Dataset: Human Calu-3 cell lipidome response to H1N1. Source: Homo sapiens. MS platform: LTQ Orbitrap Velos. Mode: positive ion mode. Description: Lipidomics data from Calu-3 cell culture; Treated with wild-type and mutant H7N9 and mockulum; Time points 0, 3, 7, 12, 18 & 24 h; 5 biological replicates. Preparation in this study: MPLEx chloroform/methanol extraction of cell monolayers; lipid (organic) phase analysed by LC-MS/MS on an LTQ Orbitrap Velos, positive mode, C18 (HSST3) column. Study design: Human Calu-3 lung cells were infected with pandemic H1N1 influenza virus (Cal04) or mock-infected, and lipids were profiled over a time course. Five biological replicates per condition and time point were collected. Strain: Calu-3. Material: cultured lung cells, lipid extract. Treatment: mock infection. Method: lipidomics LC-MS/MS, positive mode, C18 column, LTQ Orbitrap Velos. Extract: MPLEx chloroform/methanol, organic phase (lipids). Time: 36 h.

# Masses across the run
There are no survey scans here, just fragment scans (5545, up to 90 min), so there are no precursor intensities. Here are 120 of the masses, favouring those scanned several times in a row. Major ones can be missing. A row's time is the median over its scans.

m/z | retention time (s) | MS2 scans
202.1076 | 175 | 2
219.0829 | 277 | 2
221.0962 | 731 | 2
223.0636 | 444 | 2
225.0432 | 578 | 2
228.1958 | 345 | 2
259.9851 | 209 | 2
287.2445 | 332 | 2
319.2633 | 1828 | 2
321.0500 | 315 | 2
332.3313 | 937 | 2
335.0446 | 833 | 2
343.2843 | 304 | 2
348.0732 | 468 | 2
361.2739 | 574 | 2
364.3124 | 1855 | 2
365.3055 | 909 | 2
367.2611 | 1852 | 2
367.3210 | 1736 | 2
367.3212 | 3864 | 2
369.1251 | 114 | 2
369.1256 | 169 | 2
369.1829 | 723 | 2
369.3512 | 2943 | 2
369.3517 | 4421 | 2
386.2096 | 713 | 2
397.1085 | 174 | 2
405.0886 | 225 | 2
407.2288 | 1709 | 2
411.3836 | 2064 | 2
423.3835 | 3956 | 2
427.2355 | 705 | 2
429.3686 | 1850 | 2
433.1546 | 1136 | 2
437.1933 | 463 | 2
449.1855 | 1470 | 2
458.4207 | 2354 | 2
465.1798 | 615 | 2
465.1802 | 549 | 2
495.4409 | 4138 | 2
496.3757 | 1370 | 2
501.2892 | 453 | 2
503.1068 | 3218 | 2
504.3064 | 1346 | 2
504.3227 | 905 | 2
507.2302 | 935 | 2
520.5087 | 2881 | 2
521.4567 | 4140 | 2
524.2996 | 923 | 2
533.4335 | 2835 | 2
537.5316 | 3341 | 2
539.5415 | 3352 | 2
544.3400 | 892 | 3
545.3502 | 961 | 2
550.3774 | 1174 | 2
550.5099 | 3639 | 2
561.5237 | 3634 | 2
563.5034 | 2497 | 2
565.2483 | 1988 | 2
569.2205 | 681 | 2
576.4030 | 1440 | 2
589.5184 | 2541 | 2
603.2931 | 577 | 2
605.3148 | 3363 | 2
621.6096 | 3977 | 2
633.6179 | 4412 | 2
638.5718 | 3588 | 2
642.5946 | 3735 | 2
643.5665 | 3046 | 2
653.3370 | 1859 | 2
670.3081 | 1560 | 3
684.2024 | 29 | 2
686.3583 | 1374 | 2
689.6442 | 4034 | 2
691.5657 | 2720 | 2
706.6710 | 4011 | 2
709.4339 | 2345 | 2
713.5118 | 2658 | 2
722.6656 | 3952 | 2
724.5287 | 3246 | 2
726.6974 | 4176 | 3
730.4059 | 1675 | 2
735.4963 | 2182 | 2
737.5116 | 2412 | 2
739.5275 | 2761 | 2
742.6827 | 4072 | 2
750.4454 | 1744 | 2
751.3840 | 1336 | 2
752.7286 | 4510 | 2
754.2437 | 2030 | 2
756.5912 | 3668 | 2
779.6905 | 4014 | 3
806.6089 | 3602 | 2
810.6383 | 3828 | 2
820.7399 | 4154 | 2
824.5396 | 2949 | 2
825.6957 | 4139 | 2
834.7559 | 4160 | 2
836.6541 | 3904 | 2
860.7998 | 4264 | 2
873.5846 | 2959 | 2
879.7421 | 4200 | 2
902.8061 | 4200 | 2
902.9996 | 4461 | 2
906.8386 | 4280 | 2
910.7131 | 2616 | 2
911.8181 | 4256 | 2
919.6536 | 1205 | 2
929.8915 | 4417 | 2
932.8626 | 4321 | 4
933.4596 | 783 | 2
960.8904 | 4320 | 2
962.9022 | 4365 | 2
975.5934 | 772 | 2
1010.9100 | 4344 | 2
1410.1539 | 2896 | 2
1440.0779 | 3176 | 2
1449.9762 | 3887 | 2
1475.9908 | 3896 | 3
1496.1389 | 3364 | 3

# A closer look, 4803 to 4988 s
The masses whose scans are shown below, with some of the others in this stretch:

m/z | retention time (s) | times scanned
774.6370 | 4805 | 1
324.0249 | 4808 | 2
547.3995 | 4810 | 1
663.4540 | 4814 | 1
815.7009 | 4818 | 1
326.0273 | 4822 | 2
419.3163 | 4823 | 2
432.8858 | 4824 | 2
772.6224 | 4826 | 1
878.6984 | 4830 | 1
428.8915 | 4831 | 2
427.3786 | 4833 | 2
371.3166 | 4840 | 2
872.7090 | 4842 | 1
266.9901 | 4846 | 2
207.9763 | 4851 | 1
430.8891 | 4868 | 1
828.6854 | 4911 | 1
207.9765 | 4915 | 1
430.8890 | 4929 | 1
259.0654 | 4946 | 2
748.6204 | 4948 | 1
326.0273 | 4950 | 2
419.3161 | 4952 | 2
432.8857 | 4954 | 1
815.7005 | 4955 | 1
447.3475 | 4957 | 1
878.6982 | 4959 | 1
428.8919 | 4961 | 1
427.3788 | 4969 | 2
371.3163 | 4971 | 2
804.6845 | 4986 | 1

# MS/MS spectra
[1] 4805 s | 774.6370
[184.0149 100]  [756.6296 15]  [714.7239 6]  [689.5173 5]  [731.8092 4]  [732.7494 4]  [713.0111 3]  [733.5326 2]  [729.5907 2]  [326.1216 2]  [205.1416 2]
Tentatively the lipid PC O-36:1 (C44H88NO7P, [M+H]+). A better scan would help confirm this.

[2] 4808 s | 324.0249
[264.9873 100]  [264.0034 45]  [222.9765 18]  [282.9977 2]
Reads as inorganic or metal-containing ion. A better scan would help confirm this.

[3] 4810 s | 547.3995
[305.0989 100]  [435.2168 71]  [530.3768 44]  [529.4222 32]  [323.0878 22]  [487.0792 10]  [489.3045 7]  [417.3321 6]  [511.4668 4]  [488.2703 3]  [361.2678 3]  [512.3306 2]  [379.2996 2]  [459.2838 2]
Ion formula C33H55O6+; adduct and structure open. A better scan would help confirm this. Much of the strong signal is not assigned to this ion.

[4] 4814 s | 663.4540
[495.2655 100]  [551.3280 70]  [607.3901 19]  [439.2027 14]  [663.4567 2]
[M+H]+ of C42H63O4P, probably Tris(2,4-di-tert-butylphenyl)phosphate, CC(C)(C)c1ccc(OP(=O)(Oc2ccc(C(C)(C)C)cc2C(C)(C)C)Oc2ccc(C(C)(C)C)cc2C(C)(C)C)c(C(C)(C)C)c1.
Structure candidates for C42H63O4P [M+H]+, most likely first: Tris(2,4-di-tert-butylphenyl)phosphate, CC(C)(C)c1ccc(OP(=O)(Oc2ccc(C(C)(C)C)cc2C(C)(C)C)Oc2ccc(C(C)(C)C)cc2C(C)(C)C)c(C(C)(C)C)c1, p=0.80; tris(3,5-ditert-butylphenyl) phosphate, CC(C)(C)c1cc(OP(=O)(Oc2cc(C(C)(C)C)cc(C(C)(C)C)c2)Oc2cc(C(C)(C)C)cc(C(C)(C)C)c2)cc(C(C)(C)C)c1, p=0.04; something else, p=0.16

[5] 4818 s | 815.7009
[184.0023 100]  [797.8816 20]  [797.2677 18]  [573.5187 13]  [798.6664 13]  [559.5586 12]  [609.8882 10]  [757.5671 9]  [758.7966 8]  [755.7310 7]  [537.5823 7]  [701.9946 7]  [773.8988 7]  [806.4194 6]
Ion formula probably C47H96N2O6P+.

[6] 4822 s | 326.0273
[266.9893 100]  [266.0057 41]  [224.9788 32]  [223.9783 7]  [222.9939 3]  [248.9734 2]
Reads as inorganic or metal-containing ion. A better scan would help confirm this.

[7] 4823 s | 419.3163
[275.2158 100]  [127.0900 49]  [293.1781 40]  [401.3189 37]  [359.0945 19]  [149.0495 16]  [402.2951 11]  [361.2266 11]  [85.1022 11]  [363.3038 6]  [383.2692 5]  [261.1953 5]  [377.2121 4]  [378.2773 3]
Ion formula probably C26H43O4+. A better scan would help confirm this. Much of the strong signal is not assigned to this ion.

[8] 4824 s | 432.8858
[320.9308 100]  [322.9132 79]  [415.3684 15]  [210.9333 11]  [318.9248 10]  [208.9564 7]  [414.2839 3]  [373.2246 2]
Reads as inorganic or metal-containing ion. A better scan would help confirm this.

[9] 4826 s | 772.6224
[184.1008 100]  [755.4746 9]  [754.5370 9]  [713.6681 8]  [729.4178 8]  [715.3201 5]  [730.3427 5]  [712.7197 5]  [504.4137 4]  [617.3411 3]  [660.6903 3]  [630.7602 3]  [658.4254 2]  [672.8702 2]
Tentatively the lipid PC 36:0 (C44H88NO8P, [M+H-H2O]+).

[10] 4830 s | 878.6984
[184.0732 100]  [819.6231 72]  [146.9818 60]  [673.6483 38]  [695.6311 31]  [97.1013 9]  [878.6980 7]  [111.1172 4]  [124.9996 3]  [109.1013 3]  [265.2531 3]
Neutral losses: C3H9N to 819.6231. Small ions: 97.1013 C7H13+.

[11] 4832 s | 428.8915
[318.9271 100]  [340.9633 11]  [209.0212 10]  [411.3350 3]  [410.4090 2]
Ion formula C9H16Cl6O4P+; adduct and structure open. A better scan would help confirm this. Much of the strong signal is not assigned to this ion.

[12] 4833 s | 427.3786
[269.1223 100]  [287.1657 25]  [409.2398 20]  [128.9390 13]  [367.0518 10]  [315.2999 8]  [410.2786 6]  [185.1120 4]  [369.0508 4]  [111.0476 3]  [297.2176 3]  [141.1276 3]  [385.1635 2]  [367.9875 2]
Ion formula C26H51O4+; adduct and structure open. A better scan would help confirm this. Much of the strong signal is not assigned to this ion.

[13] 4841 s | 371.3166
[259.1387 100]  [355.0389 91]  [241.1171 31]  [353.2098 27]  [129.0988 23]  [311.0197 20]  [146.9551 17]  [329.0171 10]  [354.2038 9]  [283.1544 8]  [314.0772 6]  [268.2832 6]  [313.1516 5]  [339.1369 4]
Ion formula C22H43O4+; adduct and structure open. A better scan would help confirm this. Much of the strong signal is not assigned to this ion.

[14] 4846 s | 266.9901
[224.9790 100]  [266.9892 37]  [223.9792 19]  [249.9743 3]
Reads as inorganic or metal-containing ion.

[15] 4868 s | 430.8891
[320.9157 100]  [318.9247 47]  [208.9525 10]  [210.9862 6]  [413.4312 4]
Reads as inorganic or metal-containing ion.

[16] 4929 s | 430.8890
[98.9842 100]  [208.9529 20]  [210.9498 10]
Reads as inorganic or metal-containing ion.

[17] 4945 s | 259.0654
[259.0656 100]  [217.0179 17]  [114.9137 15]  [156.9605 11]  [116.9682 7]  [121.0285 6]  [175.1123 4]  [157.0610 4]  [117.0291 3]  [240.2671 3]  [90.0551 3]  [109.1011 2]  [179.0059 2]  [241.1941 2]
Neutral losses: C3H6 to 217.0179.

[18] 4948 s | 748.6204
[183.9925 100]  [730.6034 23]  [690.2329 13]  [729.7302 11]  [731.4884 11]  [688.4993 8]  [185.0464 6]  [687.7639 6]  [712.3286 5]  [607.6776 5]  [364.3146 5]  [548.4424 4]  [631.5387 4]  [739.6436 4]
Ion formula probably C42H87NO7P+.

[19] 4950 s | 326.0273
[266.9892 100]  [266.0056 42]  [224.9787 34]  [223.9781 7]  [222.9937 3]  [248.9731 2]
Reads as inorganic or metal-containing ion. A better scan would help confirm this.

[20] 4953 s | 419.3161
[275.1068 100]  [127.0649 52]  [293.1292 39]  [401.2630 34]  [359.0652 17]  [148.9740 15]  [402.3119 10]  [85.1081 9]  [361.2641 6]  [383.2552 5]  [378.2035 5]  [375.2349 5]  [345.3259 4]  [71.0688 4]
Ion formula probably C26H43O4+. A better scan would help confirm this. Much of the strong signal is not assigned to this ion.

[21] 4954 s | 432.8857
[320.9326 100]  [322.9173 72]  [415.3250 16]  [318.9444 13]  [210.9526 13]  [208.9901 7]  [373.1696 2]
Reads as inorganic or metal-containing ion. A better scan would help confirm this.

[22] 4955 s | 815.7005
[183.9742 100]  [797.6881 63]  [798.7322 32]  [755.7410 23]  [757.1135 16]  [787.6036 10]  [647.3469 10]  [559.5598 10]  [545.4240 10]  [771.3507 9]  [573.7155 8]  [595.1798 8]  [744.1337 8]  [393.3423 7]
Ion formula probably C47H96N2O6P+.

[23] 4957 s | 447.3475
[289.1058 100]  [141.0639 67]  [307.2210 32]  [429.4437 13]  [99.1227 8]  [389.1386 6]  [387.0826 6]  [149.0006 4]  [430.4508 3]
Ion formula probably C28H47O4+. A better scan would help confirm this. Much of the strong signal is not assigned to this ion.

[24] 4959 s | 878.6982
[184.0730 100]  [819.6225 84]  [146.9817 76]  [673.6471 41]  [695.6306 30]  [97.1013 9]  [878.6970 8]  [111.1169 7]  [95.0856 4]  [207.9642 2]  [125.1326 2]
Neutral losses: C3H9N to 819.6225. Small ions: 111.1169 C8H15+, 97.1013 C7H13+.

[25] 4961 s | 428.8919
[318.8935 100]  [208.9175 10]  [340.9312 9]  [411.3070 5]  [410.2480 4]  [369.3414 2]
Ion formula C9H16Cl6O4P+; adduct and structure open. A better scan would help confirm this.

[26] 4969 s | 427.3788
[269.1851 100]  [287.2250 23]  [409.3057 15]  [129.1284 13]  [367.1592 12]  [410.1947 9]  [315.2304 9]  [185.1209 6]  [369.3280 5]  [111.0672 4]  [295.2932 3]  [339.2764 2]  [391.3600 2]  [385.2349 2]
Ion formula C26H51O4+; adduct and structure open. A better scan would help confirm this. Much of the strong signal is not assigned to this ion.

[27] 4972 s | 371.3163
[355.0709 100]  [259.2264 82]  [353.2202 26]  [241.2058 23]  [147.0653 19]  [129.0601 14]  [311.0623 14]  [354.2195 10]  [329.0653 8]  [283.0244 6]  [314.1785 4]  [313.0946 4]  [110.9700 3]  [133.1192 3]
Ion formula C22H43O4+; adduct and structure open. A better scan would help confirm this. Much of the strong signal is not assigned to this ion.

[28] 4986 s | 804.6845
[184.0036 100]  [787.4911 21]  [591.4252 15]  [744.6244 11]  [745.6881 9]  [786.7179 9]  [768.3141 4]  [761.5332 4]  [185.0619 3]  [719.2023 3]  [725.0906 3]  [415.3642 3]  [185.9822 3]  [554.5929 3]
Ion formula probably C46H95NO7P+. A better scan would help confirm this.

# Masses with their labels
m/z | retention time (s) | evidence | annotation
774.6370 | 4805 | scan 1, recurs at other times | tentatively PC O-36:1, C44H88NO7P [M+H]+ (perhaps background, or a peak's tail)
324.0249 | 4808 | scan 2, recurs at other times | probably an inorganic or metal-containing ion (perhaps background, or a peak's tail)
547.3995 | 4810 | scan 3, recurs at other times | probably C33H55O6+ (the spectrum may be mixed) (perhaps background, or a peak's tail)
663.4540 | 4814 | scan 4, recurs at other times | likely Tris(2,4-di-tert-butylphenyl)phosphate, C42H63O4P [M+H]+, usually a lab contaminant (perhaps background, or a peak's tail)
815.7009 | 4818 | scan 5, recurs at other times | tentatively C47H96N2O6P+ (perhaps background, or a peak's tail)
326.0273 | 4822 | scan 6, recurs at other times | probably an inorganic or metal-containing ion (perhaps background, or a peak's tail)
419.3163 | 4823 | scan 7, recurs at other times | tentatively C26H43O4+ (the spectrum may be mixed) (perhaps background, or a peak's tail)
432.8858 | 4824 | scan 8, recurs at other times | probably an inorganic or metal-containing ion (perhaps background, or a peak's tail)
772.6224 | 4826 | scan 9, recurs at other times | tentatively PC 36:0, C44H88NO8P [M+H-H2O]+ (perhaps background, or a peak's tail)
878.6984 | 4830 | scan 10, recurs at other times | no label (perhaps background, or a peak's tail)
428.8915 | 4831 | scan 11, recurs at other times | probably C9H16Cl6O4P+ (the spectrum may be mixed) (perhaps background, or a peak's tail)
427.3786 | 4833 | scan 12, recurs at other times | probably C26H51O4+ (the spectrum may be mixed) (perhaps background, or a peak's tail)
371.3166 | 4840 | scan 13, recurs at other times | probably C22H43O4+ (the spectrum may be mixed) (perhaps background, or a peak's tail)
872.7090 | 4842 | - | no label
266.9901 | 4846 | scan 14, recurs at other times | probably an inorganic or metal-containing ion (perhaps background, or a peak's tail)
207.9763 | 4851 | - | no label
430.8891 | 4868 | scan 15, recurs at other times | probably an inorganic or metal-containing ion (perhaps background, or a peak's tail)
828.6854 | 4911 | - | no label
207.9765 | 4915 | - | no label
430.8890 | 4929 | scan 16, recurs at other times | probably an inorganic or metal-containing ion (perhaps background, or a peak's tail)
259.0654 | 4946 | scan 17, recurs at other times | no label (perhaps background, or a peak's tail)
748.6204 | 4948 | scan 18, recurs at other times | tentatively C42H87NO7P+ (perhaps background, or a peak's tail)
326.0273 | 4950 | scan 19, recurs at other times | probably an inorganic or metal-containing ion (perhaps background, or a peak's tail)
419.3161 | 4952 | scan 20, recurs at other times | tentatively C26H43O4+ (the spectrum may be mixed) (perhaps background, or a peak's tail)
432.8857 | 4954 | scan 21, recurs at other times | probably an inorganic or metal-containing ion (perhaps background, or a peak's tail)
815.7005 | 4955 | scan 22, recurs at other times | tentatively C47H96N2O6P+ (perhaps background, or a peak's tail)
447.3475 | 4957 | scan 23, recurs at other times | tentatively C28H47O4+ (the spectrum may be mixed) (perhaps background, or a peak's tail)
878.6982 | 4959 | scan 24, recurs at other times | no label (perhaps background, or a peak's tail)
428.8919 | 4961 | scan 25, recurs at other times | probably C9H16Cl6O4P+ (perhaps background, or a peak's tail)
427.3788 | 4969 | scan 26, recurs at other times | probably C26H51O4+ (the spectrum may be mixed) (perhaps background, or a peak's tail)
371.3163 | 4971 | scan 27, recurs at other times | probably C22H43O4+ (the spectrum may be mixed) (perhaps background, or a peak's tail)
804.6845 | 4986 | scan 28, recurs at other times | tentatively C46H95NO7P+ (perhaps background, or a peak's tail)